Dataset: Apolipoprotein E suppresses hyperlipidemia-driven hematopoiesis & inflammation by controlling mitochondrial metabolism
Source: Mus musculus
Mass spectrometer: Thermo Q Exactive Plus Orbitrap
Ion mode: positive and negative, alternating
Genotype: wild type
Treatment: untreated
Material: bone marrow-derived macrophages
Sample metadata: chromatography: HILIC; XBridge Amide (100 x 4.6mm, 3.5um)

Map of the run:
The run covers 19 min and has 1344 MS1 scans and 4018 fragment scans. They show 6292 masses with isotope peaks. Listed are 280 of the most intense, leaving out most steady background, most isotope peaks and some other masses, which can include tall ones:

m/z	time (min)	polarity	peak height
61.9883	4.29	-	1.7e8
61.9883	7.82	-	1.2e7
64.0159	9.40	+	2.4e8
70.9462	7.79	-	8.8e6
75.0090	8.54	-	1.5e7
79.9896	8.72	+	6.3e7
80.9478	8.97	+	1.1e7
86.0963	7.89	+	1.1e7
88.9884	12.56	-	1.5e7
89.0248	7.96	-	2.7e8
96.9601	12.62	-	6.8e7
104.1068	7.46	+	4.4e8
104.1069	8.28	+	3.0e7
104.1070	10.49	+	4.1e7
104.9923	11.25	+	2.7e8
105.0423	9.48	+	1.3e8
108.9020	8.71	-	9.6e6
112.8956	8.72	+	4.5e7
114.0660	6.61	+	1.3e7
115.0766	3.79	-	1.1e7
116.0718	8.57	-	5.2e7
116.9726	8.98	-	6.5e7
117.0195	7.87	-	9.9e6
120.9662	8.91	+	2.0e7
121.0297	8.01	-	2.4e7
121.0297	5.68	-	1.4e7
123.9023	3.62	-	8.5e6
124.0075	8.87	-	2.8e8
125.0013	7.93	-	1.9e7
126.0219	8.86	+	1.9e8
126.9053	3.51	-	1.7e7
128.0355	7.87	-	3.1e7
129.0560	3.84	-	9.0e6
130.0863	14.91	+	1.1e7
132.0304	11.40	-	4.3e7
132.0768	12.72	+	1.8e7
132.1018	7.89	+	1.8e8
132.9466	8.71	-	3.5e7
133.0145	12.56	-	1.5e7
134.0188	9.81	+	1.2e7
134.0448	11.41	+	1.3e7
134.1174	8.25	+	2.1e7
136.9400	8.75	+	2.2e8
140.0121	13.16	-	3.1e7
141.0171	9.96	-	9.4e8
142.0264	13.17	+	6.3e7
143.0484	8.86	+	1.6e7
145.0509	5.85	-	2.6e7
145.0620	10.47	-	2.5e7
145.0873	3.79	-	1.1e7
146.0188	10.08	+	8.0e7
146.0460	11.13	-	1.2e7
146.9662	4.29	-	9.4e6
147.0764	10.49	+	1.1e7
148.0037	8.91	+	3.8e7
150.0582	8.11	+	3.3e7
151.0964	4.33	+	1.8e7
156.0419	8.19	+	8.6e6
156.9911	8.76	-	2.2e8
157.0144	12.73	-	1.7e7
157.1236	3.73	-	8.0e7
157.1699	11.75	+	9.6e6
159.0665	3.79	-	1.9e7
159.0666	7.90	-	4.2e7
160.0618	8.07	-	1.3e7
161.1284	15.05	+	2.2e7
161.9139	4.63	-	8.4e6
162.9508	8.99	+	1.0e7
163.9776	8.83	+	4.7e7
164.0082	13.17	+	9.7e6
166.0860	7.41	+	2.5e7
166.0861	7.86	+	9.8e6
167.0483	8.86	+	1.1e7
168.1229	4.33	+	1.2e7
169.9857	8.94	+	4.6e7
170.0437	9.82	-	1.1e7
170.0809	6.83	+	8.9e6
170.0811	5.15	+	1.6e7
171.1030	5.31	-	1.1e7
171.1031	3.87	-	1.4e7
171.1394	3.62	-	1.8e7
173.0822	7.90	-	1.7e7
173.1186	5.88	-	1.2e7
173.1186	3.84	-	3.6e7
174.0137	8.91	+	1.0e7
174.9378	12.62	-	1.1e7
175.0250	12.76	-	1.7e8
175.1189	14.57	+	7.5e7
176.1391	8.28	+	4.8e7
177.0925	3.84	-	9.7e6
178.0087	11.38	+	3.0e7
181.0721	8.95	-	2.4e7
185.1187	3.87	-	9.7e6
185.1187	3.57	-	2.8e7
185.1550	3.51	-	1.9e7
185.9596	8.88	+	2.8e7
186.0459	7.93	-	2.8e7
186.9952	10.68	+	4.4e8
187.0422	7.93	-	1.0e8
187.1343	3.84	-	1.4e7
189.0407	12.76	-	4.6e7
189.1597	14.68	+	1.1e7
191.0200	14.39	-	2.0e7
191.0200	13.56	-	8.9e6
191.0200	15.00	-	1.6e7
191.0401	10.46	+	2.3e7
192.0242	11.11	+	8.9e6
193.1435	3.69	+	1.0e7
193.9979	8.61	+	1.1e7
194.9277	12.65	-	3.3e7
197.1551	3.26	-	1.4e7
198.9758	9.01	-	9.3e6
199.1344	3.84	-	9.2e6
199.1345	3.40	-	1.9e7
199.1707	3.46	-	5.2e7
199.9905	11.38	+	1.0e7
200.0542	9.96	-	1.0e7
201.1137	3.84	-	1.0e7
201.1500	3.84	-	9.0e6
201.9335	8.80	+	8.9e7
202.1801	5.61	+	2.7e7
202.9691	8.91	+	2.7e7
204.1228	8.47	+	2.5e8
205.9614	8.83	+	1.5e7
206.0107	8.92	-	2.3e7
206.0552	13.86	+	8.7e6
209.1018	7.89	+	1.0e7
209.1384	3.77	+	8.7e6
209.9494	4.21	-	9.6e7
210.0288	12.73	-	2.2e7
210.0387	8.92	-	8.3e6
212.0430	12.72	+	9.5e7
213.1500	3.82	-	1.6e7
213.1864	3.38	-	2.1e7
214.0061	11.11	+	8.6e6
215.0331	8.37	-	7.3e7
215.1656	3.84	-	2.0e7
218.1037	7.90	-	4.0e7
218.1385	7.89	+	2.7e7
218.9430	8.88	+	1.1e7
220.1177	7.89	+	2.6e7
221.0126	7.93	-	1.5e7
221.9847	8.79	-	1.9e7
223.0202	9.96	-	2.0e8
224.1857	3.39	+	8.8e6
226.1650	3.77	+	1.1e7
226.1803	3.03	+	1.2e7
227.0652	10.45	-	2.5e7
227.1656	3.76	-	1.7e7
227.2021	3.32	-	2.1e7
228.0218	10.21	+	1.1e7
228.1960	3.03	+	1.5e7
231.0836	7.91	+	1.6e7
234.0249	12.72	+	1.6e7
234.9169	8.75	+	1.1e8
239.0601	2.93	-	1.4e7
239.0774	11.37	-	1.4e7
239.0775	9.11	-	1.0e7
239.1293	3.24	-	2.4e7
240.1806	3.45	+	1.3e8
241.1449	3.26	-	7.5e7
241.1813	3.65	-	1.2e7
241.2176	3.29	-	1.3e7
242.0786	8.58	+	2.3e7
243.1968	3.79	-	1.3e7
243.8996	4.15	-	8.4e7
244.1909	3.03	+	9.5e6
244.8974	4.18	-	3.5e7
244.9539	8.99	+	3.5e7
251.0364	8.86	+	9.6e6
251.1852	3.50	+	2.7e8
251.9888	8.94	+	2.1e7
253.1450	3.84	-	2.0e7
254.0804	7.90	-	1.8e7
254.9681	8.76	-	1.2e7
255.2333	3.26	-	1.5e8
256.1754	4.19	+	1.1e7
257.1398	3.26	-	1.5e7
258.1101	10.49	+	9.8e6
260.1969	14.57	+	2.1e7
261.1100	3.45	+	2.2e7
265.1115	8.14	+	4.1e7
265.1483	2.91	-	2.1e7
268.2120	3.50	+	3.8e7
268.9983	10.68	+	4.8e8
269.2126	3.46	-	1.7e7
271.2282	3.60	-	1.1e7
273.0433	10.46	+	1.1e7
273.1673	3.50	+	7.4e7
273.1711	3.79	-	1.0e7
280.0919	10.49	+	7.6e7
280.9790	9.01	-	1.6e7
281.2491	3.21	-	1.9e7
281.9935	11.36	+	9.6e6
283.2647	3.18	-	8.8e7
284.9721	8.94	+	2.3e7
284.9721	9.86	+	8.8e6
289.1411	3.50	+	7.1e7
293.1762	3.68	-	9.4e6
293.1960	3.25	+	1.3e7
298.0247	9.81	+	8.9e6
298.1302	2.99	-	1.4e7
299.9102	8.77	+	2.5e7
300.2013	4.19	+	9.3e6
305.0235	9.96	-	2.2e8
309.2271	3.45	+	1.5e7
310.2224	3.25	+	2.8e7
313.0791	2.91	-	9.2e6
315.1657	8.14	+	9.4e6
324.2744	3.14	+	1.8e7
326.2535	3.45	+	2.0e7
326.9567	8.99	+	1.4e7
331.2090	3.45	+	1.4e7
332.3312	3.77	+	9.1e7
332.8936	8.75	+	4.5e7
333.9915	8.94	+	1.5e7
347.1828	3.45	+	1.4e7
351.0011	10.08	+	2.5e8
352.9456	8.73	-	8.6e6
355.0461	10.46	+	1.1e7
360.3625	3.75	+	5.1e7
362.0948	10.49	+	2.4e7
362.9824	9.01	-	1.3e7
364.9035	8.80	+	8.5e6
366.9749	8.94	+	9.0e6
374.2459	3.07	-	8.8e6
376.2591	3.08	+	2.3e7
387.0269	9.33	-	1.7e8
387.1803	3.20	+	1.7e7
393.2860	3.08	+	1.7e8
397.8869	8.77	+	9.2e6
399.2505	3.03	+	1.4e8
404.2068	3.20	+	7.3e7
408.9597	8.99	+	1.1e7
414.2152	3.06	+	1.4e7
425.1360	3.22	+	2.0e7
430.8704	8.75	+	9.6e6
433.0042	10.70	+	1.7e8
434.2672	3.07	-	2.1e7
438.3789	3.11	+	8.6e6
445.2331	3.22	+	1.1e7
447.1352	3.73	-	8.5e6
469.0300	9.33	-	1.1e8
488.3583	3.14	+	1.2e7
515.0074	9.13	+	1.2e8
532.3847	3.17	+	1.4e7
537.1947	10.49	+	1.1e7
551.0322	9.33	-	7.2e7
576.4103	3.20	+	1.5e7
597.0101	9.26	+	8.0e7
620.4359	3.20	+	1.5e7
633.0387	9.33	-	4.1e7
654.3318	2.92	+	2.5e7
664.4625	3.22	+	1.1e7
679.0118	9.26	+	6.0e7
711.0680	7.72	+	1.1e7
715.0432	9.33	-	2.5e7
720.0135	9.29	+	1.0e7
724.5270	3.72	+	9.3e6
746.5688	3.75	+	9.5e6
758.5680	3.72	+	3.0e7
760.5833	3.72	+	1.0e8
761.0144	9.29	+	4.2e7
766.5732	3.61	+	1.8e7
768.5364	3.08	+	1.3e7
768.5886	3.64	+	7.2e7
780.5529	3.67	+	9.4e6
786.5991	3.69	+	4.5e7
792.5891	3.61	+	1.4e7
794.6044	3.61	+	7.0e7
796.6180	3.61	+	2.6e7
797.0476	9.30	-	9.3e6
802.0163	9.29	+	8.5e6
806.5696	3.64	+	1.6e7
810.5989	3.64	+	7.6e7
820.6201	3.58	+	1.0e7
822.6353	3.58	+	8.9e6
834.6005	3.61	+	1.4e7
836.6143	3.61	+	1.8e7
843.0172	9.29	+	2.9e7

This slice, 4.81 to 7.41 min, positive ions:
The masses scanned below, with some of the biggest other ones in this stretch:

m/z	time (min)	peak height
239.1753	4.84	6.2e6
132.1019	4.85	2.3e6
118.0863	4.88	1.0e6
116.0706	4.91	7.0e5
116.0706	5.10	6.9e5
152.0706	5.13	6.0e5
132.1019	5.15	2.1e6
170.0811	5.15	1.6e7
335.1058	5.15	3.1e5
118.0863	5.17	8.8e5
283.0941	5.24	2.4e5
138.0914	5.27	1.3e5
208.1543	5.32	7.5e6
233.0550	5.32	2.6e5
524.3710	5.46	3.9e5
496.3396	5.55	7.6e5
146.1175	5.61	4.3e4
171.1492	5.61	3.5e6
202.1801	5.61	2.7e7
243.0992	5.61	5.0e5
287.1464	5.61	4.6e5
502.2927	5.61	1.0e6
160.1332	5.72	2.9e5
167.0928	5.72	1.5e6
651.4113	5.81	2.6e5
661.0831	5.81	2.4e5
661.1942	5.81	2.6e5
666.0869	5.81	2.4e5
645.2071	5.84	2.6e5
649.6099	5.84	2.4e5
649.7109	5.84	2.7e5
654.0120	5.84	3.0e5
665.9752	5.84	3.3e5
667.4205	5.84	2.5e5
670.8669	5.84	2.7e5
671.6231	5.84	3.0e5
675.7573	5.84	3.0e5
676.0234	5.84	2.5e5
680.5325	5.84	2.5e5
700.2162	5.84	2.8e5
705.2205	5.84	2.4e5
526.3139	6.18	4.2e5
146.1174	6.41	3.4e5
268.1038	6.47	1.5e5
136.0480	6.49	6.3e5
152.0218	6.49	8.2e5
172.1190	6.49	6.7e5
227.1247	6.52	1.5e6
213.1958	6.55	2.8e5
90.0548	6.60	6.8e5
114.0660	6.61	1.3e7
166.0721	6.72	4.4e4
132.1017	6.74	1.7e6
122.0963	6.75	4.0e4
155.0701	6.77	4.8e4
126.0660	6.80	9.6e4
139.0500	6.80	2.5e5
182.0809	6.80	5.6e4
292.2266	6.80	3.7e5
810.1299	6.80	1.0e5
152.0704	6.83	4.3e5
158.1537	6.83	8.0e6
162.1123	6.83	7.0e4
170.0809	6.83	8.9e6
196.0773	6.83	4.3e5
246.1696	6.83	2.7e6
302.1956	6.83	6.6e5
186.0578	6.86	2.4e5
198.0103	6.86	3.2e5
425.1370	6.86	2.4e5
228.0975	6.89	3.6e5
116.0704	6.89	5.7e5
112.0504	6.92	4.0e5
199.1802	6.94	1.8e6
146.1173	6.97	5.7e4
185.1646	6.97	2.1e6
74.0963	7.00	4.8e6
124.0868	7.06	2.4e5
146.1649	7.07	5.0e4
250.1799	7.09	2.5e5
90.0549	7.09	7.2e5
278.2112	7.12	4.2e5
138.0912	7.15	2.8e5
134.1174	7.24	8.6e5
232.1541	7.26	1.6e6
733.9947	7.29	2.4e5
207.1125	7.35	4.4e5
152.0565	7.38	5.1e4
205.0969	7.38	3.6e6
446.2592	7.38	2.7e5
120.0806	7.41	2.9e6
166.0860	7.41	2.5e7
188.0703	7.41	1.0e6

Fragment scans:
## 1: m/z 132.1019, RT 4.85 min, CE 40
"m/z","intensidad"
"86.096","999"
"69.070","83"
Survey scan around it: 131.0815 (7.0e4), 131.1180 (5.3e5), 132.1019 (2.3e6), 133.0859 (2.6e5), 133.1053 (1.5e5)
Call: Tentatively Isoleucine, CCC(C)C(N)C(=O)O or a related isomer (C6H13NO2, [M+H]+). Confidence 0.53. Class: Carboxylic acids and derivatives.
Fragment ions:
m/z 69.070 C5H9+ loss of CH5NO2
m/z 86.096 C5H12N+ loss of CH2O2
Ranked candidates for C6H13NO2 [M+H]+:
Isoleucine, CCC(C)C(N)C(=O)O (0.32)
Leucine, CC(C)CC(N)C(=O)O (0.09)
Norleucine, CCCCC(N)C(=O)O (0.03)
other (0.56)

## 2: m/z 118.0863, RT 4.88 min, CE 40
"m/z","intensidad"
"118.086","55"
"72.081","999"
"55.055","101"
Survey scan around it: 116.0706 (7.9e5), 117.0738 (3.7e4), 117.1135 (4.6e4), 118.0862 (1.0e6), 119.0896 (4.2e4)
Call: The ion is C5H12NO2+. Confidence 1.00. Class: Carboxylic acids and derivatives.
Fragment ions:
m/z 55.055 C4H7+ loss of CH5NO2
m/z 72.081 C4H10N+ loss of CH2O2
m/z 118.086 precursor

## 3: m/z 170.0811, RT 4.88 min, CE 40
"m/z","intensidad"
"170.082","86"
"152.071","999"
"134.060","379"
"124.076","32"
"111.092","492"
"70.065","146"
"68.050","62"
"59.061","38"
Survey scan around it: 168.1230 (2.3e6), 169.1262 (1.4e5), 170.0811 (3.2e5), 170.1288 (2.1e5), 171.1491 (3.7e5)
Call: Likely pyridoxine, Cc1ncc(CO)c(CO)c1O or a close isomer (C8H11NO3, [M+H]+). Confidence 0.84. Class: Pyridines and derivatives.
Fragment ions:
m/z 68.050 C4H6N+
m/z 70.065 C4H8N+
m/z 134.060 C8H8NO+ loss of 2 H2O
m/z 152.071 C8H10NO2+ loss of H2O
m/z 170.082 precursor
Ranked candidates for C8H11NO3 [M+H]+:
pyridoxine, Cc1ncc(CO)c(CO)c1O (0.45)
other (0.55)

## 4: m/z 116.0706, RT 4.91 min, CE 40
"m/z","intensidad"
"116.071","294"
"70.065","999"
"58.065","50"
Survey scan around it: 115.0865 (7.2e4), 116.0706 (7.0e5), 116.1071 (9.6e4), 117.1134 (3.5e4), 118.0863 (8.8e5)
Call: Likely Proline, O=C(O)C1CCCN1 or a close isomer (C5H9NO2, [M+H]+). Confidence 0.84. Class: Carboxylic acids and derivatives.
Fragment ions:
m/z 58.065 C3H8N+ loss of C2H2O2
m/z 70.065 C4H8N+ loss of CH2O2
m/z 116.071 precursor
Ranked candidates for C5H9NO2 [M+H]+:
Proline, O=C(O)C1CCCN1 (0.49)
other (0.51)

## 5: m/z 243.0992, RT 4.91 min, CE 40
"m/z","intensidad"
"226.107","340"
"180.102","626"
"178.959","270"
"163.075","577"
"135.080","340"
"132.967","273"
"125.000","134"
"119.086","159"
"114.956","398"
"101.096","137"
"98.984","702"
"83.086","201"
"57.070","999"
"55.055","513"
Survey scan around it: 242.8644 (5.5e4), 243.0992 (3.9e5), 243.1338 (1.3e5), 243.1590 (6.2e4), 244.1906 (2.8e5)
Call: C8H20O6P+; most likely C8H19O6P as [M+H]+. No structure assigned.

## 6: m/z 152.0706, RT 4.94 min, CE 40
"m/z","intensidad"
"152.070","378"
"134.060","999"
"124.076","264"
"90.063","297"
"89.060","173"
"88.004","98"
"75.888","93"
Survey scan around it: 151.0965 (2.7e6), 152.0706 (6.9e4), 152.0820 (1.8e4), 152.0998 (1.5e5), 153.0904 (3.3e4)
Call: Comes out with scan 3, and together they fit one molecule, C8H11NO3, as [M+H]+ there and [M+H-H2O]+ here. That would make the ion C8H10NO2+.
Fragment ions:
m/z 124.076 C7H10NO+ loss of CO
m/z 134.060 C8H8NO+ loss of H2O
m/z 152.070 precursor

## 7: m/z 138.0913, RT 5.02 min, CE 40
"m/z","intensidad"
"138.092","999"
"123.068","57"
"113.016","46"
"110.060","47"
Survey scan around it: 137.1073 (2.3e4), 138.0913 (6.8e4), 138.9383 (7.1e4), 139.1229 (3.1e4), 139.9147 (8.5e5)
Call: The ion is C8H12NO+. Confidence 1.00.
Fragment ions:
m/z 110.060 C6H8NO+ loss of C2H4
m/z 123.068 C7H9NO+•
m/z 138.092 precursor
Ranked candidates for C8H11NO [M+H]+:
2-Ethyl-3-hydroxy-6-methylpyridine, CCc1nc(C)ccc1O (0.14)
p-phenetidine, CCOc1ccc(N)cc1 (0.06)
4-Dimethylaminophenol, CN(C)c1ccc(O)cc1 (0.04)
other (0.76)

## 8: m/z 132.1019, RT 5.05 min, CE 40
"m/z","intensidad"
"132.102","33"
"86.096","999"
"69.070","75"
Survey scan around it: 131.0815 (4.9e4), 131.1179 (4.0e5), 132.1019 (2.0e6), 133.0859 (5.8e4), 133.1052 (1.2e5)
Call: C6H14NO2+; most likely C6H13NO2 as [M+H]+. No structure assigned. Confidence 0.78. Class: Carboxylic acids and derivatives.
Fragment ions:
m/z 69.070 C5H9+ loss of CH5NO2
m/z 86.096 C5H12N+ loss of CH2O2
m/z 132.102 precursor
Ranked candidates for C6H13NO2 [M+H]+:
Leucine, CC(C)CC(N)C(=O)O (0.36)
Isoleucine, CCC(C)C(N)C(=O)O (0.07)
Norleucine, CCCCC(N)C(=O)O (0.03)
other (0.54)

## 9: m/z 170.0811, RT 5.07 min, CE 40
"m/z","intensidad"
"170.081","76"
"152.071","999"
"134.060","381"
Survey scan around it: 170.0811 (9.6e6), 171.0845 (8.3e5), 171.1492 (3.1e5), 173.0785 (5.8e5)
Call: Likely pyridoxine, Cc1ncc(CO)c(CO)c1O or a close isomer (C8H11NO3, [M+H]+). Confidence 0.85. Class: Pyridines and derivatives.
Fragment ions:
m/z 134.060 C8H8NO+ loss of 2 H2O
m/z 152.071 C8H10NO2+ loss of H2O
m/z 170.081 precursor
Ranked candidates for C8H11NO3 [M+H]+:
pyridoxine, Cc1ncc(CO)c(CO)c1O (0.46)
other (0.54)

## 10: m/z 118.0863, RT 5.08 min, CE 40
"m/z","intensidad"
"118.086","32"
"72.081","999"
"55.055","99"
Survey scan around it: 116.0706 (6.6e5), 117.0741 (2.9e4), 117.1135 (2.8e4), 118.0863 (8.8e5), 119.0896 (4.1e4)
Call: The ion is C5H12NO2+. Confidence 1.00. Class: Carboxylic acids and derivatives.
Fragment ions:
m/z 55.055 C4H7+ loss of CH5NO2
m/z 72.081 C4H10N+ loss of CH2O2
m/z 118.086 precursor

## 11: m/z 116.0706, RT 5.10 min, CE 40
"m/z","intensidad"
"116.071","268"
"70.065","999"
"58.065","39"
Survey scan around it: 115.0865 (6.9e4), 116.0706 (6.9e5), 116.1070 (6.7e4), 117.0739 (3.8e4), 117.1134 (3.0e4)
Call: Likely Proline, O=C(O)C1CCCN1 or a close isomer (C5H9NO2, [M+H]+). Confidence 0.84. Class: Carboxylic acids and derivatives.
Fragment ions:
m/z 70.065 C4H8N+ loss of CH2O2
m/z 116.071 precursor
Ranked candidates for C5H9NO2 [M+H]+:
Proline, O=C(O)C1CCCN1 (0.49)
other (0.51)

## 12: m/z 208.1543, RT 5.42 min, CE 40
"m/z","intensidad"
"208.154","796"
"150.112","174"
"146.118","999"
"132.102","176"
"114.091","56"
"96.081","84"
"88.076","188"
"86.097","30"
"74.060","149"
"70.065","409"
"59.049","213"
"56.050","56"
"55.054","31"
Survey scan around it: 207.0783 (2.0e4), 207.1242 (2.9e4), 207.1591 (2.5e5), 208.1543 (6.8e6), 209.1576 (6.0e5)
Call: The ion is C9H22NO4+. Confidence 1.00.
Fragment ions:
m/z 56.050 C3H6N+
m/z 59.049 C3H7O+
m/z 70.065 C4H8N+
m/z 74.060 C3H8NO+
m/z 88.076 C4H10NO+
m/z 96.081 C6H10N+
m/z 114.091 C6H12NO+
m/z 132.102 C6H14NO2+ loss of C3H8O2
m/z 146.118 C7H16NO2+ loss of C2H6O2
m/z 150.112 C6H16NO3+ loss of C3H6O
m/z 208.154 precursor

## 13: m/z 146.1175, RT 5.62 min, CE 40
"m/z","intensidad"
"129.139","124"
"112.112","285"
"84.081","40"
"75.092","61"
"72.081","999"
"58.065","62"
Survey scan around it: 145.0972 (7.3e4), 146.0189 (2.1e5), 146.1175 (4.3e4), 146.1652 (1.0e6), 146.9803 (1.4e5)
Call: The ion is C7H16NO2+. Confidence 1.00. Class: Carboxylic acids and derivatives.
Fragment ions:
m/z 58.065 C3H8N+ loss of C4H8O2
m/z 72.081 C4H10N+ loss of C3H6O2

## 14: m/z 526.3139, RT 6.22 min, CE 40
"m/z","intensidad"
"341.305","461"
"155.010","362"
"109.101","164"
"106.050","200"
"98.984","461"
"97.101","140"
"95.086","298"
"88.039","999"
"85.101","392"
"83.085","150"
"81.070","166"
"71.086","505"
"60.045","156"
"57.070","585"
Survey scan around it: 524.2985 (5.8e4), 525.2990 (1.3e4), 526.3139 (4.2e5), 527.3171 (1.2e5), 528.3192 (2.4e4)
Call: A weak lead: LPS 18:0, C24H48NO9P, [M+H]+. Confidence 0.69.
Fragment ions:
m/z 57.070 C4H9+
m/z 60.045 C2H6NO+
m/z 71.086 C5H11+
m/z 81.070 C6H9+
m/z 83.085 C6H11+
m/z 85.101 C6H13+
m/z 88.039 C3H6NO2+
m/z 95.086 C7H11+
m/z 97.101 C7H13+
m/z 98.984 H4O4P+
m/z 106.050 C3H8NO3+
m/z 109.101 C8H13+
m/z 155.010 C3H8O5P+
m/z 341.305 C21H41O3+

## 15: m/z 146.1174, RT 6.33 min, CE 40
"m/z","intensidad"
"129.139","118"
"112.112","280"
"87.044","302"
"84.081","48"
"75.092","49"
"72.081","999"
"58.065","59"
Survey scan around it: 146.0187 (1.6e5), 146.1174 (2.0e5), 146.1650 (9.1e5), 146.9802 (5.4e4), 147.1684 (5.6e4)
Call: The ion is C7H16NO2+. Confidence 1.00. Class: Carboxylic acids and derivatives.
Fragment ions:
m/z 58.065 C3H8N+ loss of C4H8O2
m/z 72.081 C4H10N+ loss of C3H6O2
m/z 84.081 C5H10N+ loss of C2H6O2
m/z 87.044 C4H7O2+ loss of C3H9N

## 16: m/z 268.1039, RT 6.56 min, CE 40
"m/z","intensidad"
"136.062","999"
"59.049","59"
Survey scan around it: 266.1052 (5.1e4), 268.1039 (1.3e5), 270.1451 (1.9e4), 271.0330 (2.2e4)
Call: The ion is C10H14N5O4+. Confidence 0.99.
Fragment ions:
m/z 59.049 C3H7O+
m/z 136.062 C5H6N5+
Ranked candidates for C10H13N5O4 [M+H]+:
Adenosine, Nc1ncnc2c1ncn2C1OC(CO)C(O)C1O (0.34)
2-(hydroxymethyl)-5-(2-imino-1H-purin-9-yl)oxolane-3,4-diol, N=c1nc2c(c[nH]1)ncn2C1OC(CO)C(O)C1O (0.05)
other (0.61)

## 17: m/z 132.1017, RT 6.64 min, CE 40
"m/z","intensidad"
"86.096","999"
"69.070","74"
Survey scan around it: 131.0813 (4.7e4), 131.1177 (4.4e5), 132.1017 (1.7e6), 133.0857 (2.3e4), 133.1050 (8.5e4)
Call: Tentatively Isoleucine, CCC(C)C(N)C(=O)O or a related isomer (C6H13NO2, [M+H]+). Confidence 0.53. Class: Carboxylic acids and derivatives.
Fragment ions:
m/z 69.070 C5H9+ loss of CH5NO2
m/z 86.096 C5H12N+ loss of CH2O2
Ranked candidates for C6H13NO2 [M+H]+:
Isoleucine, CCC(C)C(N)C(=O)O (0.32)
Leucine, CC(C)CC(N)C(=O)O (0.09)
Norleucine, CCCCC(N)C(=O)O (0.03)
other (0.56)

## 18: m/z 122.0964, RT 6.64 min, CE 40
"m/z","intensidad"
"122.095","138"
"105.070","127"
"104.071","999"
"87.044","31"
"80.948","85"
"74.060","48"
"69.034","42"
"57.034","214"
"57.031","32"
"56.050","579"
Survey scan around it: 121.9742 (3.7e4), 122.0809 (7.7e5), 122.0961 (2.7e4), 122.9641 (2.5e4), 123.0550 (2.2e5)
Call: The ion is C8H12N+. The spectrum may be mixed.

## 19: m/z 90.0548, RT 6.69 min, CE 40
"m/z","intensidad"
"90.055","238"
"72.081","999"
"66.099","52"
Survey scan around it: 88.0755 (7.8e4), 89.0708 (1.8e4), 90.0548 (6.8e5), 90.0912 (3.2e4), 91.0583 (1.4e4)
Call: The ion is C3H8NO2+. A better scan would help confirm this. Some main peaks are unassigned, so the spectrum may be mixed.

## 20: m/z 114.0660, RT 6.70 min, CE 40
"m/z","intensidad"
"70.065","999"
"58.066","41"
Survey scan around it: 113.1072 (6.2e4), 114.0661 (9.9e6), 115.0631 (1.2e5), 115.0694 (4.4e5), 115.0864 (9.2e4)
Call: C4H8N3O+; most likely C4H7N3O as [M+H]+. No structure assigned.

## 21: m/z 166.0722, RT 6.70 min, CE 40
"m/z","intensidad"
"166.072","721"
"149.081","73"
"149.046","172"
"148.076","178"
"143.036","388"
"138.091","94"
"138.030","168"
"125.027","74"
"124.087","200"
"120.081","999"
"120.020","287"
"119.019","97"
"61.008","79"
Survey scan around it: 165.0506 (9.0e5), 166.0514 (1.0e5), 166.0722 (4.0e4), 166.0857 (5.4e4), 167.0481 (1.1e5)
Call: Low-mass fragments fit 120.081 C8H10N+. The spectrum may be mixed.

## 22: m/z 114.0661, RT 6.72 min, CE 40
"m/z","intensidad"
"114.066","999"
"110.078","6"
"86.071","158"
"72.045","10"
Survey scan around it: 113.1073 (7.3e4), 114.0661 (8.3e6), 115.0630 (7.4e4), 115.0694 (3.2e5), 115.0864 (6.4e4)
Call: C4H8N3O+; most likely C4H7N3O as [M+H]+. No structure assigned. Confidence 0.79.
Fragment ions:
m/z 72.045 C3H6NO+ loss of CH2N2
m/z 86.071 C3H8N3+ loss of CO
m/z 114.066 precursor
Ranked candidates for C4H7N3O [M+H]+:
Creatinine, CN1CC(=O)NC1=N (0.30)
other (0.70)

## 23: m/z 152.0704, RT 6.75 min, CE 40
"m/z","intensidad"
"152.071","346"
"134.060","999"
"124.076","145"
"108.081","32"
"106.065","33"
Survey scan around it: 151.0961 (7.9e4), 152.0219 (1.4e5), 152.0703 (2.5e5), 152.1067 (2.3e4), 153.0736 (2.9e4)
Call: C8H10NO2+; most likely C8H9NO2 as [M+H]+. No structure assigned. Confidence 0.80.
Fragment ions:
m/z 124.076 C7H10NO+ loss of CO
m/z 134.060 C8H8NO+ loss of H2O
m/z 152.071 precursor
Ranked candidates:
N-Methylanthranilic Acid, CNc1ccccc1C(=O)O as [M+H]+ (0.36)
pyridoxine, Cc1ncc(CO)c(CO)c1O as [M+H-H2O]+ (0.08)
2-Amino-3-methylbenzoic acid, Cc1cccc(C(=O)O)c1N as [M+H]+ (0.03)
other (0.53)

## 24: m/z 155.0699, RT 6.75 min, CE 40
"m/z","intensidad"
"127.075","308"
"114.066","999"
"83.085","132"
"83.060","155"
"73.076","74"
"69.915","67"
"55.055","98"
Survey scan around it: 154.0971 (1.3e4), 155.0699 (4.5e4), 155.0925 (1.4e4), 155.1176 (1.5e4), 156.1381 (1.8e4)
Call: Ion formula probably C8H11O3+. A better scan would help confirm this.

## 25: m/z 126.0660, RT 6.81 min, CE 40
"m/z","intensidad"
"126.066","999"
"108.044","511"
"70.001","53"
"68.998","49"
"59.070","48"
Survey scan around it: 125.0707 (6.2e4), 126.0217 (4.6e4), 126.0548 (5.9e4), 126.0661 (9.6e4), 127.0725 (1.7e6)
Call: Ion formula probably C5H8N3O+. The spectrum may be mixed.

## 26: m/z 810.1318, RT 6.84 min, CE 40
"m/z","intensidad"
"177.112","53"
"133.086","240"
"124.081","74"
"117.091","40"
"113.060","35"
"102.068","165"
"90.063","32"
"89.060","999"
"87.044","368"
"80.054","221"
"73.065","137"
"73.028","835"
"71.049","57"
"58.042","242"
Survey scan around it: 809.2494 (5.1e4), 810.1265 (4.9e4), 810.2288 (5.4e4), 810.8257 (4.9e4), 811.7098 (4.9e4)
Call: Low-mass fragments fit 89.060 C4H9O2+, 87.044 C4H7O2+, 73.065 C4H9O+, 73.028 C3H5O2+, 71.049 C4H7O+. The spectrum may be mixed.

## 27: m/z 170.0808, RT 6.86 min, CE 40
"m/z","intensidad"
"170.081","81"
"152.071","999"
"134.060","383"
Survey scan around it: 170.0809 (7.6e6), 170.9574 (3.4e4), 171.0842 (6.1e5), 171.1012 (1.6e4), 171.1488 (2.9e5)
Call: Likely pyridoxine, Cc1ncc(CO)c(CO)c1O or a close isomer (C8H11NO3, [M+H]+). Confidence 0.85. Class: Pyridines and derivatives.
Fragment ions:
m/z 134.060 C8H8NO+ loss of 2 H2O
m/z 152.071 C8H10NO2+ loss of H2O
m/z 170.081 precursor
Ranked candidates for C8H11NO3 [M+H]+:
pyridoxine, Cc1ncc(CO)c(CO)c1O (0.46)
other (0.54)

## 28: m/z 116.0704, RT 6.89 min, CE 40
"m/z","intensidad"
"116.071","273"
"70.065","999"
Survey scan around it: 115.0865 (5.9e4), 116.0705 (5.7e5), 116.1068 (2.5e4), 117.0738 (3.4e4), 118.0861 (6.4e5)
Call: Likely Proline, O=C(O)C1CCCN1 or a close isomer (C5H9NO2, [M+H]+). Confidence 0.84. Class: Carboxylic acids and derivatives.
Fragment ions:
m/z 70.065 C4H8N+ loss of CH2O2
m/z 116.071 precursor
Ranked candidates for C5H9NO2 [M+H]+:
Proline, O=C(O)C1CCCN1 (0.49)
other (0.51)

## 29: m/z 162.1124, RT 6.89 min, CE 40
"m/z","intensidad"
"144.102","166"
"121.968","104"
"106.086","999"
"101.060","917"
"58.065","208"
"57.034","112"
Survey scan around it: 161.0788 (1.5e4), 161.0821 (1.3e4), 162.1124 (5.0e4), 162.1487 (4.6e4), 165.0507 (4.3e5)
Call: Ion formula probably C7H16NO3+. Confidence 0.64. The spectrum may be mixed.
Fragment ions:
m/z 57.034 C3H5O+
m/z 58.065 C3H8N+
m/z 101.060 C5H9O2+ loss of C2H7NO
m/z 106.086 C4H12NO2+ loss of C3H4O
m/z 144.102 C7H14NO2+ loss of H2O

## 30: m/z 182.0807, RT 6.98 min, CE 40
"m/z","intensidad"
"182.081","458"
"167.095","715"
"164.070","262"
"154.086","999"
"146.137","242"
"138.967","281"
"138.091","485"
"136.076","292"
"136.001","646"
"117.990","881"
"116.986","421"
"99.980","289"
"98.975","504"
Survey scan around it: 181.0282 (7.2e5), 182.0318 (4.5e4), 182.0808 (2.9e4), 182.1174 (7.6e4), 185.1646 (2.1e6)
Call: Neutral losses: CO to 154.086, CO2 to 138.091. Low-mass fragments fit 154.086 C8H12NO2+, 136.076 C8H10NO+. The spectrum may be mixed.

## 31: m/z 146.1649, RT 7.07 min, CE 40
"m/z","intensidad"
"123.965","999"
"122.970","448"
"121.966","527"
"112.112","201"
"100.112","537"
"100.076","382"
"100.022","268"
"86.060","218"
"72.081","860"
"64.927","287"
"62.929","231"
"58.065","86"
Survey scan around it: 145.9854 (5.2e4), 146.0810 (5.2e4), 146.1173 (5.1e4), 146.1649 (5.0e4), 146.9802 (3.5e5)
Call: The ion is C7H20N3+. Some main peaks are unassigned, so the spectrum may be mixed. The spectrum may be mixed.

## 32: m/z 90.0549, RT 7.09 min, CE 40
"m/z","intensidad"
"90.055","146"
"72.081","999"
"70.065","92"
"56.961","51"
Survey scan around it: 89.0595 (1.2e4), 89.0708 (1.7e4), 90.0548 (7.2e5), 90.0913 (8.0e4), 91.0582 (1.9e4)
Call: The ion is C3H8NO2+. Some main peaks are unassigned, so the spectrum may be mixed.

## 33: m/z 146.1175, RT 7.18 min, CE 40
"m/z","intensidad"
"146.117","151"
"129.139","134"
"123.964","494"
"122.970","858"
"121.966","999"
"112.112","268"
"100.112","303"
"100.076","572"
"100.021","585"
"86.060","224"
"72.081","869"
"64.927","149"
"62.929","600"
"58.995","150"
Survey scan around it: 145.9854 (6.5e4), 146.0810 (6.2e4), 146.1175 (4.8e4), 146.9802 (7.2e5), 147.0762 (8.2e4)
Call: The ion is C7H16NO2+. Some main peaks are unassigned, so the spectrum may be mixed. The spectrum may be mixed.

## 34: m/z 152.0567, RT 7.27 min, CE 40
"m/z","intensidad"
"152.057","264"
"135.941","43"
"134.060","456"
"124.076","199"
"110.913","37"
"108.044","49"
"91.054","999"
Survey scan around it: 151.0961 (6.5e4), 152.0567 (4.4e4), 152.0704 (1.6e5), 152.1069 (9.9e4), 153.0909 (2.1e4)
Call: Ion formula probably C5H6N5O+. The call may need more than this one scan. Some main peaks are unassigned, so the spectrum may be mixed. The spectrum may be mixed.

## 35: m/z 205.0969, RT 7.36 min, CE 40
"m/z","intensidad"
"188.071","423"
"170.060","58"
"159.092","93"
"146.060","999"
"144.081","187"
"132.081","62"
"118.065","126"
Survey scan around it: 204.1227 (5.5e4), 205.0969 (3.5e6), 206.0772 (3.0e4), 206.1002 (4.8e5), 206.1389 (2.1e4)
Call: [M+H]+ of Tryptophan (C11H12N2O2); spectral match. NC(Cc1c[nH]c2ccccc12)C(=O)O A positional isomer or stereoisomer could give the same spectrum. Belongs to Organoheterocyclic compounds / Indoles and derivatives.
Fragment ions:
m/z 118.065 C8H8N+ (*c1c[nH]c2ccccc12)
m/z 132.081 C9H10N+ (*Cc1c[nH]c2ccccc12)
m/z 144.081 C10H10N+ loss of CH3NO2
m/z 146.060 C9H8NO+ loss of C2H5NO
m/z 159.092 C10H11N2+ tryptophan immonium
m/z 170.060 C11H8NO+ loss of H2O + NH3
m/z 188.071 C11H10NO2+ loss of NH3

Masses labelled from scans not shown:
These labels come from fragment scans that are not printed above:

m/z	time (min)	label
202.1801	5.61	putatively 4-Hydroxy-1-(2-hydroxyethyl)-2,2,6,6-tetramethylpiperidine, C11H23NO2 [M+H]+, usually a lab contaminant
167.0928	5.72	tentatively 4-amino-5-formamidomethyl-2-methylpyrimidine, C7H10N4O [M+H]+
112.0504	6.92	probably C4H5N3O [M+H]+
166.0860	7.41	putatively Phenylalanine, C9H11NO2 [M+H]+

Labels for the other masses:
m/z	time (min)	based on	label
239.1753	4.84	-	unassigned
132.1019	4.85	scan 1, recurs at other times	tentatively Isoleucine or an isomer, C6H13NO2 [M+H]+ (perhaps background, or a peak's tail)
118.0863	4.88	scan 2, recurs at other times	C5H12NO2+ (perhaps background, or a peak's tail)
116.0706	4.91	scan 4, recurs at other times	likely Proline or an isomer, C5H9NO2 [M+H]+ (perhaps background, or a peak's tail)
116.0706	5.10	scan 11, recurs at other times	likely Proline or an isomer, C5H9NO2 [M+H]+ (perhaps background, or a peak's tail)
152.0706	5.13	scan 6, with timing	probably [M+H-H2O]+ of the molecule that gives 170.0811 (likely pyridoxine or an isomer)
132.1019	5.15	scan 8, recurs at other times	probably C6H13NO2 [M+H]+ (perhaps background, or a peak's tail)
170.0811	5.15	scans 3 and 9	likely pyridoxine or an isomer, C8H11NO3 [M+H]+
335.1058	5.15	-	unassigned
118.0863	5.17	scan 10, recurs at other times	C5H12NO2+ (perhaps background, or a peak's tail)
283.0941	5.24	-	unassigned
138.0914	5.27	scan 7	C8H12NO+
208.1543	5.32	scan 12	C9H22NO4+
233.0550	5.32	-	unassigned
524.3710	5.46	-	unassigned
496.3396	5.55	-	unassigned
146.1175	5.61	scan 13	C7H16NO2+
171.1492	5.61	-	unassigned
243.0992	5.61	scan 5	probably C8H19O6P [M+H]+
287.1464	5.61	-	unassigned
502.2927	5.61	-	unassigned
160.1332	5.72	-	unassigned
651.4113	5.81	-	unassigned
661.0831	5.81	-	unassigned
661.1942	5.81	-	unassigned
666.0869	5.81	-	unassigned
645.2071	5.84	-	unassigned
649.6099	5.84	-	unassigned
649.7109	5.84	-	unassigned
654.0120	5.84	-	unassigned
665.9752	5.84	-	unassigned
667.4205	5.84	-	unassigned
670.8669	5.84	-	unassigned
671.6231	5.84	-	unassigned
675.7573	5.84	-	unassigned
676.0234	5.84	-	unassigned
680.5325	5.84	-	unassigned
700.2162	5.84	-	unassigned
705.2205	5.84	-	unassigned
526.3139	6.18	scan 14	tentatively LPS 18:0, C24H48NO9P [M+H]+
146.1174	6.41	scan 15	C7H16NO2+
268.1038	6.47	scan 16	C10H14N5O4+
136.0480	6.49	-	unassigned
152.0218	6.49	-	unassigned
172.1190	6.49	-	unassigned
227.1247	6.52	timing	probably [2M+H]+ of the molecule that gives 114.0660 (C4H7N3O)
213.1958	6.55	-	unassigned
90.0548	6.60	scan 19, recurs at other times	probably C3H8NO2+ (the spectrum may be mixed) (perhaps background, or a peak's tail)
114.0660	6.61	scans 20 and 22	probably C4H7N3O [M+H]+
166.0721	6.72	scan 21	unassigned
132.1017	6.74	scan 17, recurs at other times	tentatively Isoleucine or an isomer, C6H13NO2 [M+H]+ (perhaps background, or a peak's tail)
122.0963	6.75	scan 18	probably C8H12N+ (the spectrum may be mixed)
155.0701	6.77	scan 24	tentatively C8H11O3+
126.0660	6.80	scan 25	tentatively C5H8N3O+ (the spectrum may be mixed)
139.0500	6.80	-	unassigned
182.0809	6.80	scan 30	unassigned
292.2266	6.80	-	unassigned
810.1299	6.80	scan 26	unassigned
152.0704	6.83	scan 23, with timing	probably [M+H-H2O]+ of the molecule that gives 170.0809 (likely pyridoxine or an isomer)
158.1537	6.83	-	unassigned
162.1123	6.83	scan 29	tentatively C7H16NO3+ (the spectrum may be mixed)
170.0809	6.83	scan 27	likely pyridoxine or an isomer, C8H11NO3 [M+H]+
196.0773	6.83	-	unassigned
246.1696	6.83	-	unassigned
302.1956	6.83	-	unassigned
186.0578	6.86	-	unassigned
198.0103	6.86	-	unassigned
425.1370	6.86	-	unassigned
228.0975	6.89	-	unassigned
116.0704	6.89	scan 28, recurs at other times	likely Proline or an isomer, C5H9NO2 [M+H]+ (perhaps background, or a peak's tail)
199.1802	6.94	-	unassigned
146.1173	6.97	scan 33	probably C7H16NO2+ (the spectrum may be mixed)
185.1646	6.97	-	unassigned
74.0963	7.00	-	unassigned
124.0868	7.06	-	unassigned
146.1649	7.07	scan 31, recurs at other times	probably C7H20N3+ (the spectrum may be mixed) (perhaps background, or a peak's tail)
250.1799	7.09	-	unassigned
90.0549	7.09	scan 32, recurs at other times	probably C3H8NO2+ (the spectrum may be mixed) (perhaps background, or a peak's tail)
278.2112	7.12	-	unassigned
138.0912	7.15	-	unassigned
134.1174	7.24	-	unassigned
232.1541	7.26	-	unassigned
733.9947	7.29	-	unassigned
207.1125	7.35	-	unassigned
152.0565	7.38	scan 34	tentatively C5H6N5O+ (the spectrum may be mixed)
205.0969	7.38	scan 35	putatively Tryptophan, C11H12N2O2 [M+H]+
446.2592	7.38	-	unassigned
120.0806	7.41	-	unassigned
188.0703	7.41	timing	probably [M+H-NH3]+ of the molecule that gives 205.0969 (putatively Tryptophan)

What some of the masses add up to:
- At 5.15 min, 2 masses probably come from one molecule, likely pyridoxine or an isomer (C8H11NO3): 170.0811 [M+H]+ and 152.0706 [M+H-H2O]+.
- At 6.61 min, 2 masses probably come from one molecule, C4H7N3O: 114.0660 [M+H]+ and 227.1247 [2M+H]+.
- At 6.83 min, 2 masses probably come from one molecule, likely pyridoxine or an isomer (C8H11NO3): 170.0809 [M+H]+ and 152.0704 [M+H-H2O]+.
- At 7.38 min, 2 masses probably come from one molecule, putatively Tryptophan (C11H12N2O2): 205.0969 [M+H]+ and 188.0703 [M+H-NH3]+.